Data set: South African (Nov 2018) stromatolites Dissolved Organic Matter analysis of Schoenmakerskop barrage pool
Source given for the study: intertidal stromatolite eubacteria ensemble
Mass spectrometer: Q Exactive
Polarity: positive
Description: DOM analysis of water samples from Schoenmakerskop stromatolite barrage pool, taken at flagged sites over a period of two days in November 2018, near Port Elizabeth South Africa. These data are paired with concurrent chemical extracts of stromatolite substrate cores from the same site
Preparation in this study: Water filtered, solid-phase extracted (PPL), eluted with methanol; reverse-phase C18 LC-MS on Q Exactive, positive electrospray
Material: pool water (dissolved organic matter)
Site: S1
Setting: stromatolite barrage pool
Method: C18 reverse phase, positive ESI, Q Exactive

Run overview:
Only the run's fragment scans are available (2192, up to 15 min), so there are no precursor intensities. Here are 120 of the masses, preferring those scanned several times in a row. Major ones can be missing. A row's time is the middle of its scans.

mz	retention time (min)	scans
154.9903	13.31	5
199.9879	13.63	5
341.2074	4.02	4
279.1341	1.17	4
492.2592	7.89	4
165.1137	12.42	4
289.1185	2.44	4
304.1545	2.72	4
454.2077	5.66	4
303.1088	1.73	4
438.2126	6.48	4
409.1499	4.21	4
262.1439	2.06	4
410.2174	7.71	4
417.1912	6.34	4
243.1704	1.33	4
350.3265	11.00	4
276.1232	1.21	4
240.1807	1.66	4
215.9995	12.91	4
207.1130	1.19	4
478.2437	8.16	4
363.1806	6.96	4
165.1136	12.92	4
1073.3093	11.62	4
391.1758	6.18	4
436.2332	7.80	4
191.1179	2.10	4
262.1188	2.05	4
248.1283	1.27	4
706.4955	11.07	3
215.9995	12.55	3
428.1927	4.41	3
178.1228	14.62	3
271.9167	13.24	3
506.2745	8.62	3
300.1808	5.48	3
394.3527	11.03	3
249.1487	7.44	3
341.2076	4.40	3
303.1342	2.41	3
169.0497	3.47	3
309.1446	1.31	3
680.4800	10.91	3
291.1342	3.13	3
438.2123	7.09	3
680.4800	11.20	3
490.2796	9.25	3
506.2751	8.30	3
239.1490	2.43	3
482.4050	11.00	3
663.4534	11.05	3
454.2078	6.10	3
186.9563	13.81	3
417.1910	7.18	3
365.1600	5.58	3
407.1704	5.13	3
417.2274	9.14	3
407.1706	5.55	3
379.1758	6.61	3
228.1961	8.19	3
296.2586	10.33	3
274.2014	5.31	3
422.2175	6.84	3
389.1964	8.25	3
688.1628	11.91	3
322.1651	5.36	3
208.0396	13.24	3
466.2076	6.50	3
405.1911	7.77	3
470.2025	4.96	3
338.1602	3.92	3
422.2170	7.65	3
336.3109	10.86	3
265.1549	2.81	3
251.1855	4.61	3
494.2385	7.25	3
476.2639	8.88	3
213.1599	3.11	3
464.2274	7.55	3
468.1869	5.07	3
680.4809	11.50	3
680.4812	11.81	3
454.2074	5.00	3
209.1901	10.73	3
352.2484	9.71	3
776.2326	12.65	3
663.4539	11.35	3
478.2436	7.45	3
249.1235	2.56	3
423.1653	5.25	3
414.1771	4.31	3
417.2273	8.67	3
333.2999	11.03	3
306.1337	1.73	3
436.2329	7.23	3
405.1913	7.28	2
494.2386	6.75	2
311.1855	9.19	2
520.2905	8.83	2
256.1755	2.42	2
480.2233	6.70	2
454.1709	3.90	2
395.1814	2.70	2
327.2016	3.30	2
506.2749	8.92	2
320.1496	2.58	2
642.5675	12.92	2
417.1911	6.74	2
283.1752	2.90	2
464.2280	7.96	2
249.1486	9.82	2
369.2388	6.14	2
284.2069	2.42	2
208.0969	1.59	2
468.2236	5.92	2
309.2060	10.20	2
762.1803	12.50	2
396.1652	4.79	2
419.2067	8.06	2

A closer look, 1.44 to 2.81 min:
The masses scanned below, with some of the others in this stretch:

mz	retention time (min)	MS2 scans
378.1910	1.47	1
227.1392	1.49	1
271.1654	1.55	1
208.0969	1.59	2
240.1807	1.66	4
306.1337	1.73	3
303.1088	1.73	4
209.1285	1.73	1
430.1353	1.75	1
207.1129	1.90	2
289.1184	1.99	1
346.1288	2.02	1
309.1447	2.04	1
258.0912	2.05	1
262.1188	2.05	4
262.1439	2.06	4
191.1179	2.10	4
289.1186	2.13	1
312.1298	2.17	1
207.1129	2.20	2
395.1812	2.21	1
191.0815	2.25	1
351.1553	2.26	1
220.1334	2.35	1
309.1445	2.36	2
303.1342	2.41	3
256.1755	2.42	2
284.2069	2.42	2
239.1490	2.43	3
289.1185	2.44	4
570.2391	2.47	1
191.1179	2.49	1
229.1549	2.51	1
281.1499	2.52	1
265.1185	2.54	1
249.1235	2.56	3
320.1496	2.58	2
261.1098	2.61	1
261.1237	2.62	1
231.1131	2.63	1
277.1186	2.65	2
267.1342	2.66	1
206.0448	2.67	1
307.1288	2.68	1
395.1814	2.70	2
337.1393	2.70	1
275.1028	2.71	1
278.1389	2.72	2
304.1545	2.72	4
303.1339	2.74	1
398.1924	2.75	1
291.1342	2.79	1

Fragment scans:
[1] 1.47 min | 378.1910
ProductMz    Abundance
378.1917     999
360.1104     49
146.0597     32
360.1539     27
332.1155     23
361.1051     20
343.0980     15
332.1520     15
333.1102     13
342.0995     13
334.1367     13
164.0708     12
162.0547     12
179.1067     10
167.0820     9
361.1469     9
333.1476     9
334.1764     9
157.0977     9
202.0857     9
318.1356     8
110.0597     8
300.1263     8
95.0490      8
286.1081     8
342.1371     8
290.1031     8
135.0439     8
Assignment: Best ion formula, uncertain: C20H28NO6+. A better scan would help confirm this.

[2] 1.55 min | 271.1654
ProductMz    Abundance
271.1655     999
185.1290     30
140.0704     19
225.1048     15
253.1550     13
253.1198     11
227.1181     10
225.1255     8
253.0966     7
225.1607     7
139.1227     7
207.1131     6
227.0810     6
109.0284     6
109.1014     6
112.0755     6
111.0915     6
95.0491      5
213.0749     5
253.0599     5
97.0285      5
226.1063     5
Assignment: C13H23N2O4+; most likely C13H22N2O4 as [M+H]+. No structure assigned. Class: Carboxylic acids and derivatives.
Peak formulas, by exact mass: 95.0491 C6H7O+; 97.0285 C5H5O2+; 109.0284 C6H5O2+; 109.1014 C8H13+; 111.0915 C6H11N2+; 112.0755 C6H10NO+; 139.1227 C8H15N2+; 140.0704 C7H10NO2+; 185.1290 C9H17N2O2+ loss of C4H6O2; 207.1131 C11H15N2O2+; 225.1607 C12H21N2O2+ loss of CH2O2; 253.1550 C13H21N2O3+ loss of H2O; 271.1655 precursor

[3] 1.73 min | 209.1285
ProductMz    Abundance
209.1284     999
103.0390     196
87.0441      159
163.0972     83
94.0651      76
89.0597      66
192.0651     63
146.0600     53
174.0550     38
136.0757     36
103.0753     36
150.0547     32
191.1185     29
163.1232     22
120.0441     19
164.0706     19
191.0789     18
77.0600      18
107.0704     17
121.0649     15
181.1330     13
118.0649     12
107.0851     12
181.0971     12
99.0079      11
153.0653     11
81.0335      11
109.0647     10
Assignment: Best ion formula, uncertain: C11H17N2O2+.
Peak formulas, by exact mass: 77.0600 C3H9O2+; 81.0335 C5H5O+; 87.0441 C4H7O2+; 94.0651 C6H8N+; 103.0753 C5H11O2+; 107.0851 C8H11+; 109.0647 C7H9O+; 118.0649 C8H8N+ loss of C3H9NO2; 120.0441 C7H6NO+ loss of C4H11NO; 121.0649 C8H9O+ loss of C3H8N2O; 136.0757 C8H10NO+ loss of C3H7NO; 146.0600 C9H8NO+; 150.0547 C8H8NO2+ loss of C3H9N; 153.0653 C7H9N2O2+ loss of C4H8; 163.1232 C10H15N2+ loss of CH2O2; 164.0706 C9H10NO2+ loss of C2H7N; 181.0971 C9H13N2O2+ loss of C2H4; 181.1330 C10H17N2O+ loss of CO; 191.1185 C11H15N2O+ loss of H2O; 209.1284 precursor

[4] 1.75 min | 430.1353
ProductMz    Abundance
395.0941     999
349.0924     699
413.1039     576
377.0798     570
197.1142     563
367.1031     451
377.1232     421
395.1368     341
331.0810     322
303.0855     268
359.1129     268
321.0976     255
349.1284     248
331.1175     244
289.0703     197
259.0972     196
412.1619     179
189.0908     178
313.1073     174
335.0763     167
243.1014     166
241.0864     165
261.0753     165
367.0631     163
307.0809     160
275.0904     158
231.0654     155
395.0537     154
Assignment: C18H24NO11+; most likely C18H20O11 as [M+NH4]+. No structure assigned.

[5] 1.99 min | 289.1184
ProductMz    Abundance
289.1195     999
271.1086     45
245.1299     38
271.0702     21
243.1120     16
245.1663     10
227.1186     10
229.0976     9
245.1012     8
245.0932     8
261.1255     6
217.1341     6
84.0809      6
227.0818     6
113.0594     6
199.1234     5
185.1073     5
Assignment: C15H17N2O4+; most likely C15H16N2O4 as [M+H]+. No structure assigned.
Peak formulas, by exact mass: 84.0809 C5H10N+; 113.0594 C6H9O2+; 185.1073 C12H13N2+; 199.1234 C13H15N2+ loss of C2H2O4; 217.1341 C13H17N2O+ loss of C2O3; 227.0818 C13H11N2O2+ loss of C2H6O2; 227.1186 C14H15N2O+ loss of CH2O3; 229.0976 C13H13N2O2+ loss of C2H4O2; 243.1120 C14H15N2O2+ loss of CH2O2; 271.1086 C15H15N2O3+ loss of H2O; 289.1195 precursor
Structure candidates for C15H16N2O4 [M+H]+, most likely first: Apaziquone, Cn1c(C=CCO)c(CO)c2c1C(=O)C=C(N1CC1)C2=O, p=0.27; CC1=NC(=Cc2[nH]c(C)c(C(=O)O)c2C)C(C)=C1C(=O)O, p=0.04; other, p=0.69

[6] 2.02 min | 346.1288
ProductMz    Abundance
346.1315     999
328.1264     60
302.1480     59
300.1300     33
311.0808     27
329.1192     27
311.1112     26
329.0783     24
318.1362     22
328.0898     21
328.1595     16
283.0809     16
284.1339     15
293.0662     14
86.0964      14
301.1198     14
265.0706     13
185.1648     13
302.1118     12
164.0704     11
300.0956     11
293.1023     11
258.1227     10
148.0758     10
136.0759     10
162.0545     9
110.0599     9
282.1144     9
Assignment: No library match. No formula scored well. Small ions: 136.0759 C8H10NO+, 110.0599 C6H8NO+, 86.0964 C5H12N+. Often a marker: 136.0759 (tyrosine immonium), 86.0964 (leucine or isoleucine immonium); isomers are possible.

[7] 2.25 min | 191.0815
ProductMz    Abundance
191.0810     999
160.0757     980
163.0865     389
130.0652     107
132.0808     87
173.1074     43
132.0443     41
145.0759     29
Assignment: Composition C10H11N2O2+; not identified further.

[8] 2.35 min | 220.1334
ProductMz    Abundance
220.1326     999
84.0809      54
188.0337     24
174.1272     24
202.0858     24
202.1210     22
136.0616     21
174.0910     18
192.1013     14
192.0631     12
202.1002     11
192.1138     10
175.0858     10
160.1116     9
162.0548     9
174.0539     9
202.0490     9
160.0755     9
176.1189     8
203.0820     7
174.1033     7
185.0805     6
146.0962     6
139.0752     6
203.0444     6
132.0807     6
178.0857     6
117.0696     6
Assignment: C13H18NO2+; most likely C13H17NO2 as [M+H]+. No structure assigned.
Peak formulas, by exact mass: 84.0809 C5H10N+; 117.0696 C9H9+; 132.0807 C9H10N+ loss of C4H8O2; 139.0752 C8H11O2+ loss of C5H7N; 146.0962 C10H12N+ loss of C3H6O2; 160.0755 C10H10NO+ loss of C3H8O; 160.1116 C11H14N+ loss of C2H4O2; 162.0548 C9H8NO2+ loss of C4H10; 174.0910 C11H12NO+ loss of C2H6O; 174.1033 C12H14O+•; 174.1272 C12H16N+ loss of CH2O2; 176.1189 C12H16O+•; 178.0857 C10H12NO2+ loss of C3H6; 192.1013 C11H14NO2+ loss of C2H4; 192.1138 C12H16O2+•; 220.1326 precursor

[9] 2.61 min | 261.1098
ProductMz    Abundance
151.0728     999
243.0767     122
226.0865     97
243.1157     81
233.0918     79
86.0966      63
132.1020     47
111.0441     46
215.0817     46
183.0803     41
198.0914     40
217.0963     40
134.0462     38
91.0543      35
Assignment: Best ion formula, uncertain: C13H18NaO4+. The call may need more than this one scan.
Peak formulas, by exact mass: 111.0441 C6H7O2+; 151.0728 C7H12NaO2+; 183.0803 C13H11O+

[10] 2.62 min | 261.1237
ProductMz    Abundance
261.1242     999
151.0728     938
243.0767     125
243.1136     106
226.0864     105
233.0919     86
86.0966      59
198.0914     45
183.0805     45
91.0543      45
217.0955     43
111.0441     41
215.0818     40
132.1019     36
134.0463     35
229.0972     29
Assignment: Composition C14H17N2O3+; not identified further. A better scan would help confirm this.

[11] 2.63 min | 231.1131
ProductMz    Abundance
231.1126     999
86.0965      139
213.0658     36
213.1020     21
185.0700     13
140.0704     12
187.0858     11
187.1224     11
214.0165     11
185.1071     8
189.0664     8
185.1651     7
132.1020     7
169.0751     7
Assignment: Best ion formula, uncertain: C13H15N2O2+.

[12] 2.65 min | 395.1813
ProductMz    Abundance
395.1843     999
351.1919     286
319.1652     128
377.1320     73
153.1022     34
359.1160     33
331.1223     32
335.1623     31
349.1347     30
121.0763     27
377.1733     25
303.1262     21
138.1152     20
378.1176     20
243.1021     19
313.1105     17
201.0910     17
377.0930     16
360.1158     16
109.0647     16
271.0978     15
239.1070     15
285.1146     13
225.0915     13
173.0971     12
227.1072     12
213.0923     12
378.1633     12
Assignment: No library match. Tentative formulas, best first: C19H27N2O7+, score 0.50. If right, neutral C19H26N2O7, [M+H]+. Assuming C19H27N2O7+: assigned product ions: 351.1919 C18H27N2O5+, 319.1652 C17H23N2O4+, 243.1021 C15H15O3+, 239.1070 C16H15O2+, 227.1072 C15H15O2+, 201.0910 C13H13O2+, 153.1022 C8H13N2O+, 121.0763 C7H9N2+, 109.0647 C7H9O+. Precursor loses CO2 to 351.1919.

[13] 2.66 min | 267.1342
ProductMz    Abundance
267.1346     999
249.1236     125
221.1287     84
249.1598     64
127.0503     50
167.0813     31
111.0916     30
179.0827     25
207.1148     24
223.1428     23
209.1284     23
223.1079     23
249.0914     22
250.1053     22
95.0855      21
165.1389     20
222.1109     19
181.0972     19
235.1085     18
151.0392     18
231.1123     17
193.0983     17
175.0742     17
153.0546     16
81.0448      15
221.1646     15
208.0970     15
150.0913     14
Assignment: C13H19N2O4+; most likely C13H18N2O4 as [M+H]+. No structure assigned.
Peak formulas, by exact mass: 81.0448 C4H5N2+; 95.0855 C7H11+; 111.0916 C6H11N2+; 127.0503 C5H7N2O2+; 150.0913 C9H12NO+; 151.0392 C8H7O3+; 153.0546 C8H9O3+; 165.1389 C10H17N2+; 167.0813 C8H11N2O2+; 181.0972 C9H13N2O2+ loss of C4H6O2; 208.0970 C11H14NO3+ loss of C2H5NO; 209.1284 C11H17N2O2+ loss of C2H2O2; 221.1287 C12H17N2O2+ loss of CH2O2; 223.1079 C11H15N2O3+ loss of C2H4O; 231.1123 C13H15N2O2+ loss of 2 H2O; 235.1085 C12H15N2O3+ loss of CH4O; 249.1236 C13H17N2O3+ loss of H2O; 267.1346 precursor
Structure candidates for C13H18N2O4 [M+H]+, most likely first: COc1cc(OC)nc(C2CCCCC2C(=O)O)n1, p=0.44; other, p=0.56

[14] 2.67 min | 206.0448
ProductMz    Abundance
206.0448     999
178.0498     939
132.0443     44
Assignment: Tentatively xanthurenic acid, O=C(O)c1cc(O)c2cccc(O)c2n1 (C10H7NO4, [M+H]+). Class: Quinolines and derivatives.
Peak formulas, by exact mass: 132.0443 C8H6NO+ loss of C2H2O3; 178.0498 C9H8NO3+ loss of CO; 206.0448 precursor
Structure candidates for C10H7NO4 [M+H]+, most likely first: xanthurenic acid, O=C(O)c1cc(O)c2cccc(O)c2n1, p=0.58; 6-hydroxykynurenic acid, O=C(O)c1cc(=O)c2cc(O)ccc2[nH]1, p=0.05; other, p=0.37

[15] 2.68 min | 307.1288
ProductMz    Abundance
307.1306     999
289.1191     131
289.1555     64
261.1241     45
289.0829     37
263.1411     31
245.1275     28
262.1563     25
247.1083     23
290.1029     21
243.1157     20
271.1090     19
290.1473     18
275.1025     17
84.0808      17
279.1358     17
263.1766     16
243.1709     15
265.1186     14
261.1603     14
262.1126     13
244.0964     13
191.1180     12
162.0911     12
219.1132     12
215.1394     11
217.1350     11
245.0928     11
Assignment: Composition C15H19N2O5+; not identified further. A better scan would help confirm this.
Peak formulas, by exact mass: 84.0808 C5H10N+; 162.0911 C10H12NO+; 191.1180 C11H15N2O+; 219.1132 C12H15N2O2+ loss of C3H4O3; 244.0964 C14H14NO3+ loss of CH5NO2; 245.0928 C13H13N2O3+ loss of C2H6O2; 245.1275 C14H17N2O2+ loss of CH2O3; 247.1083 C13H15N2O3+ loss of C2H4O2; 261.1241 C14H17N2O3+ loss of CH2O2; 265.1186 C13H17N2O4+ loss of C2H2O; 275.1025 C14H15N2O4+ loss of CH4O; 289.1191 C15H17N2O4+ loss of H2O; 290.1029 C15H16NO5+ loss of NH3; 307.1306 precursor

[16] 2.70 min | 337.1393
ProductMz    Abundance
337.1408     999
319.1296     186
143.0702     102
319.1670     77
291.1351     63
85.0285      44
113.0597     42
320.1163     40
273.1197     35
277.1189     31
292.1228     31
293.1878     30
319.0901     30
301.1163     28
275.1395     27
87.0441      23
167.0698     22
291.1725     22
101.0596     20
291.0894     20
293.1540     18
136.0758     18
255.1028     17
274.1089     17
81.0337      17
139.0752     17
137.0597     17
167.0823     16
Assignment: C16H21N2O6+; most likely C16H20N2O6 as [M+H]+. No structure assigned.
Peak formulas, by exact mass: 81.0337 C5H5O+; 85.0285 C4H5O2+; 87.0441 C4H7O2+; 101.0596 C5H9O2+; 113.0597 C6H9O2+; 136.0758 C8H10NO+; 137.0597 C8H9O2+; 139.0752 C8H11O2+; 143.0702 C7H11O3+; 167.0698 C9H11O3+; 167.0823 C8H11N2O2+; 273.1197 C12H19NO6+•; 275.1395 C15H19N2O3+ loss of CH2O3; 277.1189 C14H17N2O4+ loss of C2H4O2; 319.1296 C16H19N2O5+ loss of H2O; 337.1408 precursor

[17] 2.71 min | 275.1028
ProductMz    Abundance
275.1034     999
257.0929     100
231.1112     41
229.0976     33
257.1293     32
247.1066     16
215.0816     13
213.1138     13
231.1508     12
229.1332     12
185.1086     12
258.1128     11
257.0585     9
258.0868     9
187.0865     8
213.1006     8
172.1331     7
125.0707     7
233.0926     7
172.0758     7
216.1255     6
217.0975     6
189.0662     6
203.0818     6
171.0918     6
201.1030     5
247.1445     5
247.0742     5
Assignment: C14H15N2O4+; most likely C14H14N2O4 as [M+H]+. No structure assigned.

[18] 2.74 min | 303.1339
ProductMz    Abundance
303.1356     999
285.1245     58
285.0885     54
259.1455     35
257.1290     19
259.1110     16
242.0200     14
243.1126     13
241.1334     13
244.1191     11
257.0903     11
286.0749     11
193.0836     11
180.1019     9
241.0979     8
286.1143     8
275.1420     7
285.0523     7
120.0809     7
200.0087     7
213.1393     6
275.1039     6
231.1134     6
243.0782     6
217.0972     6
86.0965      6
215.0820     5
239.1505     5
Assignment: Composition C16H19N2O4+; not identified further. A better scan would help confirm this.

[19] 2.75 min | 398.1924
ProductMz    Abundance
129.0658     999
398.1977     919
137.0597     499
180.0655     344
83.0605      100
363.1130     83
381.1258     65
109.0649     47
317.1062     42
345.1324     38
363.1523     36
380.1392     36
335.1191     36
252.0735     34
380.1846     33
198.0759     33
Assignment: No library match. Tentative formulas, best first: C18H28N3O7+, score 0.83. If right, neutral C18H27N3O7, [M+H]+. Assuming C18H28N3O7+: assigned product ions: 180.0655 C9H10NO3+, 137.0597 C8H9O2+, 129.0658 C5H9N2O2+, 109.0649 C7H9O+, 83.0605 C4H7N2+.

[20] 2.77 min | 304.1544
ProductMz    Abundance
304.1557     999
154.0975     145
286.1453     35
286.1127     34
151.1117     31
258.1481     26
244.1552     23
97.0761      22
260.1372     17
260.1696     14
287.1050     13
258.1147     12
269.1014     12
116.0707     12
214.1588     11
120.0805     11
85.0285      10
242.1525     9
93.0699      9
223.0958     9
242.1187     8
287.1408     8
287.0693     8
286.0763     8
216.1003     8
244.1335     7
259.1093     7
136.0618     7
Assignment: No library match. No formula scored well. Precursor loses CH2O2 to 258.1481. Small ions: 154.0975 C7H12N3O+, 151.1117 C10H15O+, 120.0805 C8H10N+, 116.0707 C5H10NO2+, 97.0761 C5H9N2+, 93.0699 C7H9+, 85.0285 C4H5O2+.

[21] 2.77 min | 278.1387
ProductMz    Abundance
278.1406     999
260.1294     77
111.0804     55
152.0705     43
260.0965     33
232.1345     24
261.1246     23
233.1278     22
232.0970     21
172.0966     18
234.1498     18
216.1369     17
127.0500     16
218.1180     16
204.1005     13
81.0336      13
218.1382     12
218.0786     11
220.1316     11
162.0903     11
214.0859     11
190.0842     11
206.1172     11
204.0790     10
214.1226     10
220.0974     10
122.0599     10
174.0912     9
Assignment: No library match. No formula scored well. Precursor loses CO2 to 234.1498, C2H6O to 232.0970, C2H4O2 to 218.1180, CH2O2 + H2O to 214.1226. Small ions: 172.0966 C8H14NO3+, 152.0705 C8H10NO2+, 127.0500 C5H7N2O2+, 122.0599 C7H8NO+, 111.0804 C7H11O+, 81.0336 C5H5O+.

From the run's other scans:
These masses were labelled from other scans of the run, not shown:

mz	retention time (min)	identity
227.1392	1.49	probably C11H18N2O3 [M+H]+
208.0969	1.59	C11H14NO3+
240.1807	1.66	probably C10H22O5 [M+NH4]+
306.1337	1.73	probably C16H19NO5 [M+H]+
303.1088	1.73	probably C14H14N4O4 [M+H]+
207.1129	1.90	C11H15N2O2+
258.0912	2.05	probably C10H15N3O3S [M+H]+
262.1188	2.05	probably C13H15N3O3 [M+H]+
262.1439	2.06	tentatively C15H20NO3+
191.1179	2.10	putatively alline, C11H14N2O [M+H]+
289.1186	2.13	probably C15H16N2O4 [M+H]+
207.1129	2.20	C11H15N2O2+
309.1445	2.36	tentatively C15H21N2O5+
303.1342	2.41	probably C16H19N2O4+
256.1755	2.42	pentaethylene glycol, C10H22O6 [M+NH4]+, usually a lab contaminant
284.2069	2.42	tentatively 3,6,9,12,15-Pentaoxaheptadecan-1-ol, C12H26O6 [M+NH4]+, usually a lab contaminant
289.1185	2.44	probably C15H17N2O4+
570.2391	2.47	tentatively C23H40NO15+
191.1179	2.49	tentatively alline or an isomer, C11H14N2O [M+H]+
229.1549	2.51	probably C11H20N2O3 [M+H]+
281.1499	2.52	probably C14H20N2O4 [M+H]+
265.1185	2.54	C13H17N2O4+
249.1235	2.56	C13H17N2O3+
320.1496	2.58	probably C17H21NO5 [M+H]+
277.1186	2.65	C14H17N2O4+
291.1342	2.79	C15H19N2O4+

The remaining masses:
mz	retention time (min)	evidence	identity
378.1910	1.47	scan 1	tentatively C20H28NO6+
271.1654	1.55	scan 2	probably C13H22N2O4 [M+H]+
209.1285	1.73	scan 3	tentatively C11H17N2O2+
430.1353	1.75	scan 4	probably C18H20O11 [M+NH4]+
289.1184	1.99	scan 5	probably C15H16N2O4 [M+H]+
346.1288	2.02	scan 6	unlabelled
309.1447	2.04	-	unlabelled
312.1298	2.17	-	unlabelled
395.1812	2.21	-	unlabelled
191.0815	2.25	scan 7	probably C10H11N2O2+
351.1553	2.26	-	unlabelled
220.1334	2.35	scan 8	probably C13H17NO2 [M+H]+
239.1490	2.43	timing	probably [M+H]+ of the molecule that gives 256.1755 (pentaethylene glycol), usually a lab contaminant
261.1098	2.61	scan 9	tentatively C13H18NaO4+
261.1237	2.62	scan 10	probably C14H17N2O3+
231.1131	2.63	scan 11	tentatively C13H15N2O2+
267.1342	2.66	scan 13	probably C13H18N2O4 [M+H]+
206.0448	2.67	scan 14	tentatively xanthurenic acid, C10H7NO4 [M+H]+
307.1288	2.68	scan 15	probably C15H19N2O5+
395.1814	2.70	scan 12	unlabelled
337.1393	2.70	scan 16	probably C16H20N2O6 [M+H]+
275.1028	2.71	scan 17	probably C14H14N2O4 [M+H]+
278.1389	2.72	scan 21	unlabelled
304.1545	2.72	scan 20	unlabelled
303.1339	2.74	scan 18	probably C16H19N2O4+
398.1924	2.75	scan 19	unlabelled

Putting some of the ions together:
- At 2.42 min, 2 masses probably come from one molecule, pentaethylene glycol (C10H22O6), usually a lab contaminant: 256.1755 [M+NH4]+ and 239.1490 [M+H]+.